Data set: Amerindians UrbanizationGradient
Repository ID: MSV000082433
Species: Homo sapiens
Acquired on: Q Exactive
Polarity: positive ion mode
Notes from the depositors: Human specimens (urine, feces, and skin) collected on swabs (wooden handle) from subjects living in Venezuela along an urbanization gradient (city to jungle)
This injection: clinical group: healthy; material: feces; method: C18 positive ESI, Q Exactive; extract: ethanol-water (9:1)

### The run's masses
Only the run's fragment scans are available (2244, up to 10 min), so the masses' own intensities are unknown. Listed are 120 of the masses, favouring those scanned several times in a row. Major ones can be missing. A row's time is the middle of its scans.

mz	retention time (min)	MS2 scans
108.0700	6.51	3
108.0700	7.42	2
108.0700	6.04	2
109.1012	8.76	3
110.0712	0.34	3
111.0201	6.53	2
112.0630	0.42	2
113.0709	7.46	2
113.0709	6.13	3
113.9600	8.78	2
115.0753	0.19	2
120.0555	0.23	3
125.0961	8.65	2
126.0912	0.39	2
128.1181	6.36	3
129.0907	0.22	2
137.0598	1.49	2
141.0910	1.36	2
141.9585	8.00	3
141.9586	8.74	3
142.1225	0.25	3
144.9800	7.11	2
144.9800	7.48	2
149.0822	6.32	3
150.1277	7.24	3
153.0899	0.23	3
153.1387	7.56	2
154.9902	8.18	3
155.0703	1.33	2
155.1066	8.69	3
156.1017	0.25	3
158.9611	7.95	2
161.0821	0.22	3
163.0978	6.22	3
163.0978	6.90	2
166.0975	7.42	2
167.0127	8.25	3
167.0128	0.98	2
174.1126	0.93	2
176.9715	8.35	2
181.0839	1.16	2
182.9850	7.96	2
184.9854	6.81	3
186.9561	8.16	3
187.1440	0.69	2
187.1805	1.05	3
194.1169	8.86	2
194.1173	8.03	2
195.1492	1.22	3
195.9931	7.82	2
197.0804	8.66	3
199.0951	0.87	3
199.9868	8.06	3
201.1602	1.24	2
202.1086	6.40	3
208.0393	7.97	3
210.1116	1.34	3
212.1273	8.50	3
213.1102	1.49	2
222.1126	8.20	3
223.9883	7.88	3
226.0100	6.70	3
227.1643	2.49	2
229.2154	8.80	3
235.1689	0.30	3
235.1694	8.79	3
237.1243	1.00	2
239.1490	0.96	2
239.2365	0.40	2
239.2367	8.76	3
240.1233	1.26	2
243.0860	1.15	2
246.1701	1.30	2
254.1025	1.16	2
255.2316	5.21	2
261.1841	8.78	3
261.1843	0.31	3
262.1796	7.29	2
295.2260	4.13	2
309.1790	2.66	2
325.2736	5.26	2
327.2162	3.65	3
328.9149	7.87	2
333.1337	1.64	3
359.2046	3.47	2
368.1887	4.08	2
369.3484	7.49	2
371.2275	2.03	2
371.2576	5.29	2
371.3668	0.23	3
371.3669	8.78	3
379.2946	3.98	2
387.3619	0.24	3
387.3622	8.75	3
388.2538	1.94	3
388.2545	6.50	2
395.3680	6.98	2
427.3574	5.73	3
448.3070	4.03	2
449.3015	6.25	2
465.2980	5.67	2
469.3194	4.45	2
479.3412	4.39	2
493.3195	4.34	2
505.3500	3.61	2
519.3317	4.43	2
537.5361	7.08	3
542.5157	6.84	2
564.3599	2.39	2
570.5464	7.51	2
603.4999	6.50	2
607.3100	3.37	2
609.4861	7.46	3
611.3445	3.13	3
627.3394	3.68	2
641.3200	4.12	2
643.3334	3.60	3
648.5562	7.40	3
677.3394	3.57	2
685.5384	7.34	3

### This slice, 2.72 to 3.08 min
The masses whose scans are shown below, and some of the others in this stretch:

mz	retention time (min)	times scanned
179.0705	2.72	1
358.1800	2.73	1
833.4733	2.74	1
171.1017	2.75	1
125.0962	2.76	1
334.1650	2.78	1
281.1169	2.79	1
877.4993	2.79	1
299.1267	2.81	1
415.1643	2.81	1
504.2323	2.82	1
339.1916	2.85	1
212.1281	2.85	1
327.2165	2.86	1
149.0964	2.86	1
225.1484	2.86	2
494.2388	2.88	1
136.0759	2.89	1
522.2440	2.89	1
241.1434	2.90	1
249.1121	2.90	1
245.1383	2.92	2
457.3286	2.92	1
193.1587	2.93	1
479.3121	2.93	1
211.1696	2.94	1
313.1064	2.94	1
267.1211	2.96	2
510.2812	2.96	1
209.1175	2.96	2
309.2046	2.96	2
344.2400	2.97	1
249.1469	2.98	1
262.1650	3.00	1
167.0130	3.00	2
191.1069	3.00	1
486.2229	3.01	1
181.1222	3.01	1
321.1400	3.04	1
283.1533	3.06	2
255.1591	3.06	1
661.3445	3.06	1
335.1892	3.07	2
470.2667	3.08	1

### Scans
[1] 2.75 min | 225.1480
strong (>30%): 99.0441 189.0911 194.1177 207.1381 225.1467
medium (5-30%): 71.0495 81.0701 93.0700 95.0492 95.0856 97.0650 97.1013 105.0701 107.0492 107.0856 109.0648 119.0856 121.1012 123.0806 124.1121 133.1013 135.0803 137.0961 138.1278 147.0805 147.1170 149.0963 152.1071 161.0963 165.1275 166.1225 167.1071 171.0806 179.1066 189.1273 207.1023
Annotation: Precursor loses H2O to 207.1381, 2 H2O to 189.1273, C2H6O to 179.1066, C2H4O2 to 165.1275. Fragments with one fitting formula: 147.1170 C11H15+, 133.1013 C10H13+, 119.0856 C9H11+, 107.0856 C8H11+, 105.0701 C8H9+, 97.1013 C7H13+, 95.0856 C7H11+, 93.0700 C7H9+, 81.0701 C6H9+, 71.0495 C4H7O+. No formula scored well. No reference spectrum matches.

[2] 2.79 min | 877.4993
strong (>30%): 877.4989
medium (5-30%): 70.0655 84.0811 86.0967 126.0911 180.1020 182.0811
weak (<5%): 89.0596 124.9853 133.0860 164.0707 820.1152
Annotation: Fragments with one fitting formula: 89.0596 C4H9O2+, 86.0967 C5H12N+, 84.0811 C5H10N+, 70.0655 C4H8N+. Often a marker: 89.0596 (polyethylene glycol unit), 86.0967 (leucine or isoleucine immonium), 84.0811 (lysine or pipecolate immonium); isomers are possible. No formula scored well. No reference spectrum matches.

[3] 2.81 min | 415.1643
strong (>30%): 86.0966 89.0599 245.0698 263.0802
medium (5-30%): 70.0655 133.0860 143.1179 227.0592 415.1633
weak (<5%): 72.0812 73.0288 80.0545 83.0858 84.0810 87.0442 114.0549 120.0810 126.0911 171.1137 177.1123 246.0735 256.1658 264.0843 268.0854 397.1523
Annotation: Fragments with one fitting formula: 89.0599 C4H9O2+, 86.0966 C5H12N+, 70.0655 C4H8N+. Often a marker: 89.0599 (polyethylene glycol unit), 86.0966 (leucine or isoleucine immonium); isomers are possible. Candidate ion formulas, none certain: C17H27N4O6S+, score 0.17. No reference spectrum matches.

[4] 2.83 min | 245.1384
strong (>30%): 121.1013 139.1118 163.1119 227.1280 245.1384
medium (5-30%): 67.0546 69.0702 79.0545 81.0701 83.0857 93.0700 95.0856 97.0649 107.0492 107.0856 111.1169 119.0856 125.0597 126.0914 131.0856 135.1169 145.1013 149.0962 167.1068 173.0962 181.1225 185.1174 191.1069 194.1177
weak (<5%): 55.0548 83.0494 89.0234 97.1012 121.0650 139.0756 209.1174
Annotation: Likely formula C12H20O5 ([M+H]+, ion C12H21O5+).
Chance of each structure for C12H20O5 [M+H]+:
Pandangolide 1a, CC1CCCCCC(O)C(=O)C(O)CC(=O)O1 9%
6-[5-(carboxymethyl)oxolan-2-yl]hexanoic acid, O=C(O)CCCCCC1CCC(CC(=O)O)O1 5%
O=C(O)CCCCCCCC1OC(=O)CC1O 3%
not listed 83%
Peak assignments:
55.0548 C4H7+
67.0546 C5H7+
69.0702 C5H9+
79.0545 C6H7+
81.0701 C6H9+
83.0494 C5H7O+
83.0857 C6H11+
89.0234 C3H5O3+
93.0700 C7H9+
95.0856 C7H11+
97.0649 C6H9O+
97.1012 C7H13+
107.0492 C7H7O+
107.0856 C8H11+
111.1169 C8H15+
119.0856 C9H11+
121.0650 C8H9O+
125.0597 C7H9O2+
131.0856 C10H11+
135.1169 C10H15+
139.0756 C8H11O2+
139.1118 C9H15O+
145.1013 C11H13+
149.0962 C10H13O+
163.1119 C11H15O+
167.1068 C10H15O2+
173.0962 C12H13O+
181.1225 C11H17O2+
185.1174 C10H17O3+
191.1069 C12H15O2+
209.1174 C12H17O3+
227.1280 C12H19O4+
245.1384 C12H21O5+ precursor

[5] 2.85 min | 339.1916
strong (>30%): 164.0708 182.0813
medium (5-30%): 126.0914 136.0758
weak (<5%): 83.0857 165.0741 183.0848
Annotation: Likely formula C17H26N2O5 ([M+H]+, ion C17H27N2O5+). Likely class: Carboxylic acids and derivatives. This scan alone may not settle the call.
Peak assignments:
126.0914 C7H12NO+
136.0758 C8H10NO+
164.0708 C9H10NO2+
182.0813 C9H12NO3+

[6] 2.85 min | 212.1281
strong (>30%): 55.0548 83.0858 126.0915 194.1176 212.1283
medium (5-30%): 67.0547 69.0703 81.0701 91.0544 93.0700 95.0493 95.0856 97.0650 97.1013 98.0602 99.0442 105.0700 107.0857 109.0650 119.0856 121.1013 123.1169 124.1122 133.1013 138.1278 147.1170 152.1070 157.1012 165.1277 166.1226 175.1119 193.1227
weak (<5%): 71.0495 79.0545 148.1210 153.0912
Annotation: Ion formula C11H18NO3+; adduct and structure open.
Peak assignments:
55.0548 C4H7+
67.0547 C5H7+
69.0703 C5H9+
71.0495 C4H7O+
79.0545 C6H7+
81.0701 C6H9+
83.0858 C6H11+
91.0544 C7H7+
93.0700 C7H9+
95.0493 C6H7O+
95.0856 C7H11+
97.0650 C6H9O+
97.1013 C7H13+
98.0602 C5H8NO+
99.0442 C5H7O2+
105.0700 C8H9+
107.0857 C8H11+
109.0650 C7H9O+
119.0856 C9H11+
123.1169 C9H15+
124.1122 C8H14N+
126.0915 C7H12NO+
133.1013 C10H13+
138.1278 C9H16N+
152.1070 C9H14NO+
153.0912 C9H13O2+
166.1226 C10H16NO+
194.1176 C11H16NO2+
212.1283 C11H18NO3+ precursor

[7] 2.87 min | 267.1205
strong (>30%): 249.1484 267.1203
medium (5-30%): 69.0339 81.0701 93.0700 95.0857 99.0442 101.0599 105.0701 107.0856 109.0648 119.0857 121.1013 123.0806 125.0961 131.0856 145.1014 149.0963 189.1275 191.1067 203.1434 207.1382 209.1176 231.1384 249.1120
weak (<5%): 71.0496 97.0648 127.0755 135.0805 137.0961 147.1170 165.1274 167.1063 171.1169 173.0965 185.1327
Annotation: Elutes with scan 4, and the two masses fit one molecule, C12H20O5, as [M+H]+ there and [M+Na]+ here. Going by this scan only: Fragments with one fitting formula: 131.0856 C10H11+, 107.0856 C8H11+, 105.0701 C8H9+, 95.0857 C7H11+, 93.0700 C7H9+, 81.0701 C6H9+, 71.0496 C4H7O+, 69.0339 C4H5O+. No formula scored well. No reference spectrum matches.

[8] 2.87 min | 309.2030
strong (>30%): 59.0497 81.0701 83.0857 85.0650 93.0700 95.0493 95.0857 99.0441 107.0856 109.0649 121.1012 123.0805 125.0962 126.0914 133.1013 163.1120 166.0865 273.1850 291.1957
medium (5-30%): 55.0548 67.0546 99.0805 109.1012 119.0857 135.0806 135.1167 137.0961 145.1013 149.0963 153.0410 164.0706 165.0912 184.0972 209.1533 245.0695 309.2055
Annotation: Ion formula probably C18H29O4+.
Peak assignments:
55.0548 C4H7+
59.0497 C3H7O+
67.0546 C5H7+
81.0701 C6H9+
83.0857 C6H11+
85.0650 C5H9O+
93.0700 C7H9+
95.0493 C6H7O+
95.0857 C7H11+
99.0441 C5H7O2+
99.0805 C6H11O+
107.0856 C8H11+
109.0649 C7H9O+
109.1012 C8H13+
119.0857 C9H11+
123.0805 C8H11O+
125.0962 C8H13O+
133.1013 C10H13+
135.0806 C9H11O+
135.1167 C10H15+
137.0961 C9H13O+
145.1013 C11H13+
149.0963 C10H13O+
163.1120 C11H15O+
165.0912 C10H13O2+
209.1533 C13H21O2+
273.1850 C18H25O2+
291.1957 C18H27O3+
309.2055 C18H29O4+ precursor

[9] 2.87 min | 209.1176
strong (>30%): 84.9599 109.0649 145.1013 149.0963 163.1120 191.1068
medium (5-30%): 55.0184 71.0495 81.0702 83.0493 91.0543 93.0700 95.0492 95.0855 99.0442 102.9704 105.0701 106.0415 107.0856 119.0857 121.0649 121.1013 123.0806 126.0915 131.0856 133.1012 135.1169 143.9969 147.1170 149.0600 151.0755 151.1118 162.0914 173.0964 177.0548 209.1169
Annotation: Comes out with scan 4, and the two masses fit one molecule, C12H20O5, as [M+H]+ there and [M+H-2H2O]+ here. The ion is then C12H17O3+.
Peak assignments:
55.0184 C3H3O+
71.0495 C4H7O+
81.0702 C6H9+
83.0493 C5H7O+
91.0543 C7H7+
93.0700 C7H9+
95.0492 C6H7O+
95.0855 C7H11+
99.0442 C5H7O2+
105.0701 C8H9+
106.0415 C7H6O+•
107.0856 C8H11+
109.0649 C7H9O+
119.0857 C9H11+
121.0649 C8H9O+
123.0806 C8H11O+
131.0856 C10H11+
133.1012 C10H13+
135.1169 C10H15+
145.1013 C11H13+
147.1170 C11H15+
149.0600 C9H9O2+
149.0963 C10H13O+
151.0755 C9H11O2+
151.1118 C10H15O+
163.1120 C11H15O+
173.0964 C12H13O+
191.1068 C12H15O2+
209.1169 C12H17O3+ precursor

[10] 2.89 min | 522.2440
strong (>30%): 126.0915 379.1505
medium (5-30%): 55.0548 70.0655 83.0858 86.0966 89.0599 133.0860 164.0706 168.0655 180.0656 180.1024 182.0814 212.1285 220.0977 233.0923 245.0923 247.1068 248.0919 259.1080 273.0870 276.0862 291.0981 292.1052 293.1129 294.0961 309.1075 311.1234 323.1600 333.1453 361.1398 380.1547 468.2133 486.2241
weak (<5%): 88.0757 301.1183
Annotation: Precursor loses 2 H2O to 486.2241, 3 H2O to 468.2133. Fragments with one fitting formula: 89.0599 C4H9O2+, 86.0966 C5H12N+, 83.0858 C6H11+, 70.0655 C4H8N+, 55.0548 C4H7+. Often a marker: 89.0599 (polyethylene glycol unit); isomers are possible. Candidate ion formulas, none certain: C21H42NNaO10P+, score 0.11. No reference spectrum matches.

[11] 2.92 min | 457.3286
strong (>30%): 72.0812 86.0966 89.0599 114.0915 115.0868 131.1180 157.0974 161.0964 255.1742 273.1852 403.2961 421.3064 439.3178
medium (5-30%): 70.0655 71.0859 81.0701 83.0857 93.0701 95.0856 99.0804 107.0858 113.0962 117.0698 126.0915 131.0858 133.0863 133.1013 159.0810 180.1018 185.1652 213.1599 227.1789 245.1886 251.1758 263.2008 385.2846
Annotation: Likely formula C24H44N2O6 ([M+H]+, ion C24H45N2O6+).
Peak assignments:
70.0655 C4H8N+
71.0859 C5H11+
72.0812 C4H10N+
81.0701 C6H9+
83.0857 C6H11+
86.0966 C5H12N+
93.0701 C7H9+
95.0856 C7H11+
99.0804 C6H11O+
107.0858 C8H11+
113.0962 C7H13O+
114.0915 C6H12NO+
115.0868 C5H11N2O+
117.0698 C9H9+
126.0915 C7H12NO+
131.0858 C10H11+
131.1180 C6H15N2O+
133.1013 C10H13+
157.0974 C7H13N2O2+
159.0810 C11H11O+
161.0964 C11H13O+
180.1018 C10H14NO2+
185.1652 C10H21N2O+
213.1599 C11H21N2O2+
227.1789 C17H23+
245.1886 C17H25O+
251.1758 C14H23N2O2+
263.2008 C17H27O2+
385.2846 C24H37N2O2+
403.2961 C24H39N2O3+
421.3064 C24H41N2O4+
439.3178 C24H43N2O5+

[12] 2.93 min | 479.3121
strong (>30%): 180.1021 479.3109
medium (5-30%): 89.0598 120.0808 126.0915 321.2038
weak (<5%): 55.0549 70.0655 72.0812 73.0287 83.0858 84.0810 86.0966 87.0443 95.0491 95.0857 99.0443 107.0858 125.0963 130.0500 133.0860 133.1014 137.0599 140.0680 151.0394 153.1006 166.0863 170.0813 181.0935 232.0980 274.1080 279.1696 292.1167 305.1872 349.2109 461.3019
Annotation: Elutes with scan 11, and together they fit one molecule, C24H44N2O6, as [M+H]+ there and [M+Na]+ here. That would make the ion C24H44N2NaO6+.
Peak assignments:
55.0549 C4H7+
70.0655 C4H8N+
72.0812 C4H10N+
83.0858 C6H11+
84.0810 C5H10N+
86.0966 C5H12N+
87.0443 C4H7O2+
95.0857 C7H11+
120.0808 C8H10N+
126.0915 C7H12NO+
130.0500 C5H8NO3+
137.0599 C8H9O2+
140.0680 C5H11NNaO2+
151.0394 C8H7O3+
166.0863 C9H12NO2+
170.0813 C8H12NO3+
180.1021 C10H14NO2+
232.0980 C13H14NO3+
349.2109 C17H30N2NaO4+
479.3109 C24H44N2NaO6+ precursor

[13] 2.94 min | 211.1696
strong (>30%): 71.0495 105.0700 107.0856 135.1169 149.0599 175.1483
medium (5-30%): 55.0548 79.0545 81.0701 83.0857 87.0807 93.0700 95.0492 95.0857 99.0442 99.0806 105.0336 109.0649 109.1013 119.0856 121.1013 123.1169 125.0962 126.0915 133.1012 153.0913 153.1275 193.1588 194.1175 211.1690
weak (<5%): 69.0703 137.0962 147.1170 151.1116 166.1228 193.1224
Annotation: Likely formula C13H22O2 ([M+H]+, ion C13H23O2+).
Chance of each structure for C13H22O2 [M+H]+:
CC(=O)CCC=C(C)CCC(=O)C(C)C (in silico) 9%
C=C1CCC(O)C(C)(C)C1CCC(C)=O 7%
4-(4-hydroxy-2,6,6-trimethylcyclohexen-1-yl)butan-2-one, CC(=O)CCC1=C(C)CC(O)CC1(C)C 4%
not listed 80%
Peak assignments:
55.0548 C4H7+
69.0703 C5H9+
71.0495 C4H7O+
79.0545 C6H7+
81.0701 C6H9+
83.0857 C6H11+
87.0807 C5H11O+
93.0700 C7H9+
95.0492 C6H7O+
95.0857 C7H11+
99.0442 C5H7O2+
99.0806 C6H11O+
105.0700 C8H9+
107.0856 C8H11+
109.0649 C7H9O+
109.1013 C8H13+
123.1169 C9H15+
125.0962 C8H13O+
133.1012 C10H13+
135.1169 C10H15+
137.0962 C9H13O+
147.1170 C11H15+
151.1116 C10H15O+
153.0913 C9H13O2+
153.1275 C10H17O+
175.1483 C13H19+
193.1588 C13H21O+
211.1690 C13H23O2+ precursor

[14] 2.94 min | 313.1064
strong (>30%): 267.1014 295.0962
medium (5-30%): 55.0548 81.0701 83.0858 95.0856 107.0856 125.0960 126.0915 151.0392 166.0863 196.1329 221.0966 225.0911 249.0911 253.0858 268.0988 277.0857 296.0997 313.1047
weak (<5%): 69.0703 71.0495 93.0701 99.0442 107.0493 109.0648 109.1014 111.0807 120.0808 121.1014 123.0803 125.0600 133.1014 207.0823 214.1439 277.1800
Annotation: Likely formula C18H16O5 ([M+H]+, ion C18H17O5+). This scan alone may not settle the call.
Peak assignments:
55.0548 C4H7+
81.0701 C6H9+
83.0858 C6H11+
93.0701 C7H9+
95.0856 C7H11+
99.0442 C5H7O2+
107.0856 C8H11+
125.0600 C7H9O2+
133.1014 C10H13+
151.0392 C8H7O3+
221.0966 C16H13O+
225.0911 C15H13O2+
249.0911 C17H13O2+
253.0858 C16H13O3+
267.1014 C17H15O3+
277.0857 C18H13O3+
295.0962 C18H15O4+
313.1047 C18H17O5+ precursor

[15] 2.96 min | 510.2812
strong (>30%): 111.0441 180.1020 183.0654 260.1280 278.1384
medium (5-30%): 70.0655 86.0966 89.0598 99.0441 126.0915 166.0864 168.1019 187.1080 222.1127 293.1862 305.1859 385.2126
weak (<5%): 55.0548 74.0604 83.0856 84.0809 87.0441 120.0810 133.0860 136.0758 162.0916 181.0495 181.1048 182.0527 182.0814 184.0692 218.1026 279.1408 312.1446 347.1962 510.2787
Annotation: Fragments with one fitting formula: 89.0598 C4H9O2+, 86.0966 C5H12N+, 70.0655 C4H8N+. Candidate ion formulas, none certain: C23H45NO9P+, score 0.21. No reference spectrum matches.

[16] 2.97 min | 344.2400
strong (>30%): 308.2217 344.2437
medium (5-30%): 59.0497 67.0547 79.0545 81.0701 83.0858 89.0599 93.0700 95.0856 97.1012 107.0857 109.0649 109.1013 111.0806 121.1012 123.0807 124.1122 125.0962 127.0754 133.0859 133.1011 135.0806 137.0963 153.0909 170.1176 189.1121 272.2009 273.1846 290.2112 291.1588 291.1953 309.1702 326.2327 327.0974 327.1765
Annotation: Ion formula probably C18H34NO5+.
Peak assignments:
59.0497 C3H7O+
67.0547 C5H7+
79.0545 C6H7+
81.0701 C6H9+
83.0858 C6H11+
93.0700 C7H9+
95.0856 C7H11+
97.1012 C7H13+
107.0857 C8H11+
109.0649 C7H9O+
109.1013 C8H13+
111.0806 C7H11O+
123.0807 C8H11O+
124.1122 C8H14N+
125.0962 C8H13O+
127.0754 C7H11O2+
133.1011 C10H13+
135.0806 C9H11O+
137.0963 C9H13O+
153.0909 C9H13O2+
170.1176 C9H16NO2+
189.1121 C9H17O4+
272.2009 C18H26NO+
273.1846 C18H25O2+
290.2112 C18H28NO2+
291.1953 C18H27O3+
308.2217 C18H30NO3+
326.2327 C18H32NO4+
344.2437 C18H34NO5+ precursor

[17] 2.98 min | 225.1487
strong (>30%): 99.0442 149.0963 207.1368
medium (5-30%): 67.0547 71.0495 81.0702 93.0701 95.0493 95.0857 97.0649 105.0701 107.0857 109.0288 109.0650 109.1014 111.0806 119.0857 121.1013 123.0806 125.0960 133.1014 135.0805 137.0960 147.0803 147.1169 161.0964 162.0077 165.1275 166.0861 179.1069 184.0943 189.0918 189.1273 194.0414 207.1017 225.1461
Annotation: Ion formula C13H21O3+; adduct and structure open.
Peak assignments:
67.0547 C5H7+
71.0495 C4H7O+
81.0702 C6H9+
93.0701 C7H9+
95.0493 C6H7O+
95.0857 C7H11+
97.0649 C6H9O+
99.0442 C5H7O2+
105.0701 C8H9+
107.0857 C8H11+
109.0288 C6H5O2+
109.0650 C7H9O+
109.1014 C8H13+
111.0806 C7H11O+
119.0857 C9H11+
123.0806 C8H11O+
125.0960 C8H13O+
133.1014 C10H13+
135.0805 C9H11O+
137.0960 C9H13O+
147.0803 C10H11O+
147.1169 C11H15+
149.0963 C10H13O+
161.0964 C11H13O+
165.1275 C11H17O+
179.1069 C11H15O2+
189.1273 C13H17O+
207.1368 C13H19O2+
225.1461 C13H21O3+ precursor

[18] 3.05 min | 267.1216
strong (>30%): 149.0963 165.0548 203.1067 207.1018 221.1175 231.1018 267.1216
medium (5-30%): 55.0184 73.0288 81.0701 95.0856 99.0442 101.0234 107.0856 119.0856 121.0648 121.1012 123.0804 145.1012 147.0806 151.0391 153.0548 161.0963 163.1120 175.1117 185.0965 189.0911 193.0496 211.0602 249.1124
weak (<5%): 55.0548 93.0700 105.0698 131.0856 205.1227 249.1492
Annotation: This mass peaks at the same time as that of scan 4, and the two masses fit one molecule, C12H20O5, as [M+H]+ there and [M+Na]+ here. From this scan alone: Ion formula probably C14H19O5+.
Peak assignments:
55.0184 C3H3O+
55.0548 C4H7+
73.0288 C3H5O2+
81.0701 C6H9+
93.0700 C7H9+
95.0856 C7H11+
99.0442 C5H7O2+
101.0234 C4H5O3+
105.0698 C8H9+
107.0856 C8H11+
119.0856 C9H11+
121.0648 C8H9O+
123.0804 C8H11O+
131.0856 C10H11+
145.1012 C11H13+
147.0806 C10H11O+
149.0963 C10H13O+
151.0391 C8H7O3+
153.0548 C8H9O3+
161.0963 C11H13O+
163.1120 C11H15O+
165.0548 C9H9O3+
175.1117 C12H15O+
185.0965 C13H13O+
189.0911 C12H13O2+
193.0496 C10H9O4+
203.1067 C13H15O2+
205.1227 C13H17O2+
207.1018 C12H15O3+
211.0602 C10H11O5+
221.1175 C13H17O3+
231.1018 C14H15O3+
249.1124 C14H17O4+
267.1216 C14H19O5+ precursor

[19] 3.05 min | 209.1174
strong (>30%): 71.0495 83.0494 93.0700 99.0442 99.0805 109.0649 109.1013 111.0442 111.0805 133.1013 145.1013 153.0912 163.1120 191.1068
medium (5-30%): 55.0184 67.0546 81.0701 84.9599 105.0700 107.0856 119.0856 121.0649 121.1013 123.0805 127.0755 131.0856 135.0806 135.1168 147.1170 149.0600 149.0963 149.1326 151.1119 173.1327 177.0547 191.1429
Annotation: This mass peaks at the same time as that of scan 4, and the two masses fit one molecule, C12H20O5, as [M+H]+ there and [M+H-2H2O]+ here. The ion is then C12H17O3+.
Peak assignments:
55.0184 C3H3O+
67.0546 C5H7+
71.0495 C4H7O+
81.0701 C6H9+
83.0494 C5H7O+
93.0700 C7H9+
99.0442 C5H7O2+
99.0805 C6H11O+
105.0700 C8H9+
107.0856 C8H11+
109.0649 C7H9O+
109.1013 C8H13+
111.0442 C6H7O2+
111.0805 C7H11O+
119.0856 C9H11+
121.0649 C8H9O+
123.0805 C8H11O+
127.0755 C7H11O2+
131.0856 C10H11+
133.1013 C10H13+
135.0806 C9H11O+
135.1168 C10H15+
145.1013 C11H13+
147.1170 C11H15+
149.0600 C9H9O2+
149.0963 C10H13O+
151.1119 C10H15O+
153.0912 C9H13O2+
163.1120 C11H15O+
191.1068 C12H15O2+

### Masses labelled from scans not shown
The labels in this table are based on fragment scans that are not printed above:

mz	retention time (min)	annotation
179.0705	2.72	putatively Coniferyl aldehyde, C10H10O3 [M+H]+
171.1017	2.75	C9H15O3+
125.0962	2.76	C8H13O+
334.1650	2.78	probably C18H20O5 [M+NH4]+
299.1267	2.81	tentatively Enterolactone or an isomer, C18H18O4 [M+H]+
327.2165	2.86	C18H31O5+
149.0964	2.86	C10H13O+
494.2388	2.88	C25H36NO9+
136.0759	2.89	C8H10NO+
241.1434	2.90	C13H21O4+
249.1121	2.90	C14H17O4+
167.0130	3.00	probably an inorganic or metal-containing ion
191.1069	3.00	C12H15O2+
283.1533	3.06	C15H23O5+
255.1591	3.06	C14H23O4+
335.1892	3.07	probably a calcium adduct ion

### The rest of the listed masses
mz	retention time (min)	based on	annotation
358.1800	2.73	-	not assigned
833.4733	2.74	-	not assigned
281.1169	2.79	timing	probably [M+H-H2O]+ of the molecule that gives 299.1267 (tentatively Enterolactone or an isomer)
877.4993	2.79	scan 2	not assigned
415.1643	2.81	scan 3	not assigned
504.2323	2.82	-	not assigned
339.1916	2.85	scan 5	probably C17H26N2O5 [M+H]+
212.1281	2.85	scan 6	C11H18NO3+
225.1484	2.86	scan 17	C13H21O3+
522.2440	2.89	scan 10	not assigned
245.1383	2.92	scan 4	probably C12H20O5 [M+H]+
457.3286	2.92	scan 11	probably C24H44N2O6 [M+H]+
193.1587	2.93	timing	probably [M+H-H2O]+ of the molecule that gives 211.1696 (C13H22O2)
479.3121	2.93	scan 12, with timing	probably [M+Na]+ of the molecule that gives 457.3286 (C24H44N2O6)
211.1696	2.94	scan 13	probably C13H22O2 [M+H]+
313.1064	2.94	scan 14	probably C18H16O5 [M+H]+
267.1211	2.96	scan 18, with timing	tentatively C14H19O5+, though it may just be [M+Na]+ of the molecule that gives 245.1383 (C12H20O5)
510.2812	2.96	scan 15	not assigned
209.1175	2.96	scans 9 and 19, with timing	probably [M+H-2H2O]+ of the molecule that gives 245.1383 (C12H20O5)
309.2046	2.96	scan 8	tentatively C18H29O4+
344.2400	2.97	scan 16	tentatively C18H34NO5+
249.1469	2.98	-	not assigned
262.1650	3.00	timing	probably [M+NH4]+ of the molecule that gives 245.1383 (C12H20O5)
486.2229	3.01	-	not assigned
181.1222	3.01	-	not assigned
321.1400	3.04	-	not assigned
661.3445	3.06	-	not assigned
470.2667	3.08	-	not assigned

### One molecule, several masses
- At 2.81 min, 2 masses probably come from one molecule, tentatively Enterolactone or an isomer (C18H18O4): 299.1267 [M+H]+ and 281.1169 [M+H-H2O]+.
- At 2.92 min, 3 masses probably come from one molecule, C12H20O5: 245.1383 [M+H]+, 262.1650 [M+NH4]+ and 209.1175 [M+H-2H2O]+.
- At 2.92 min, 2 masses probably come from one molecule, C24H44N2O6: 457.3286 [M+H]+ and 479.3121 [M+Na]+.
- At 2.94 min, 2 masses probably come from one molecule, C13H22O2: 211.1696 [M+H]+ and 193.1587 [M+H-H2O]+.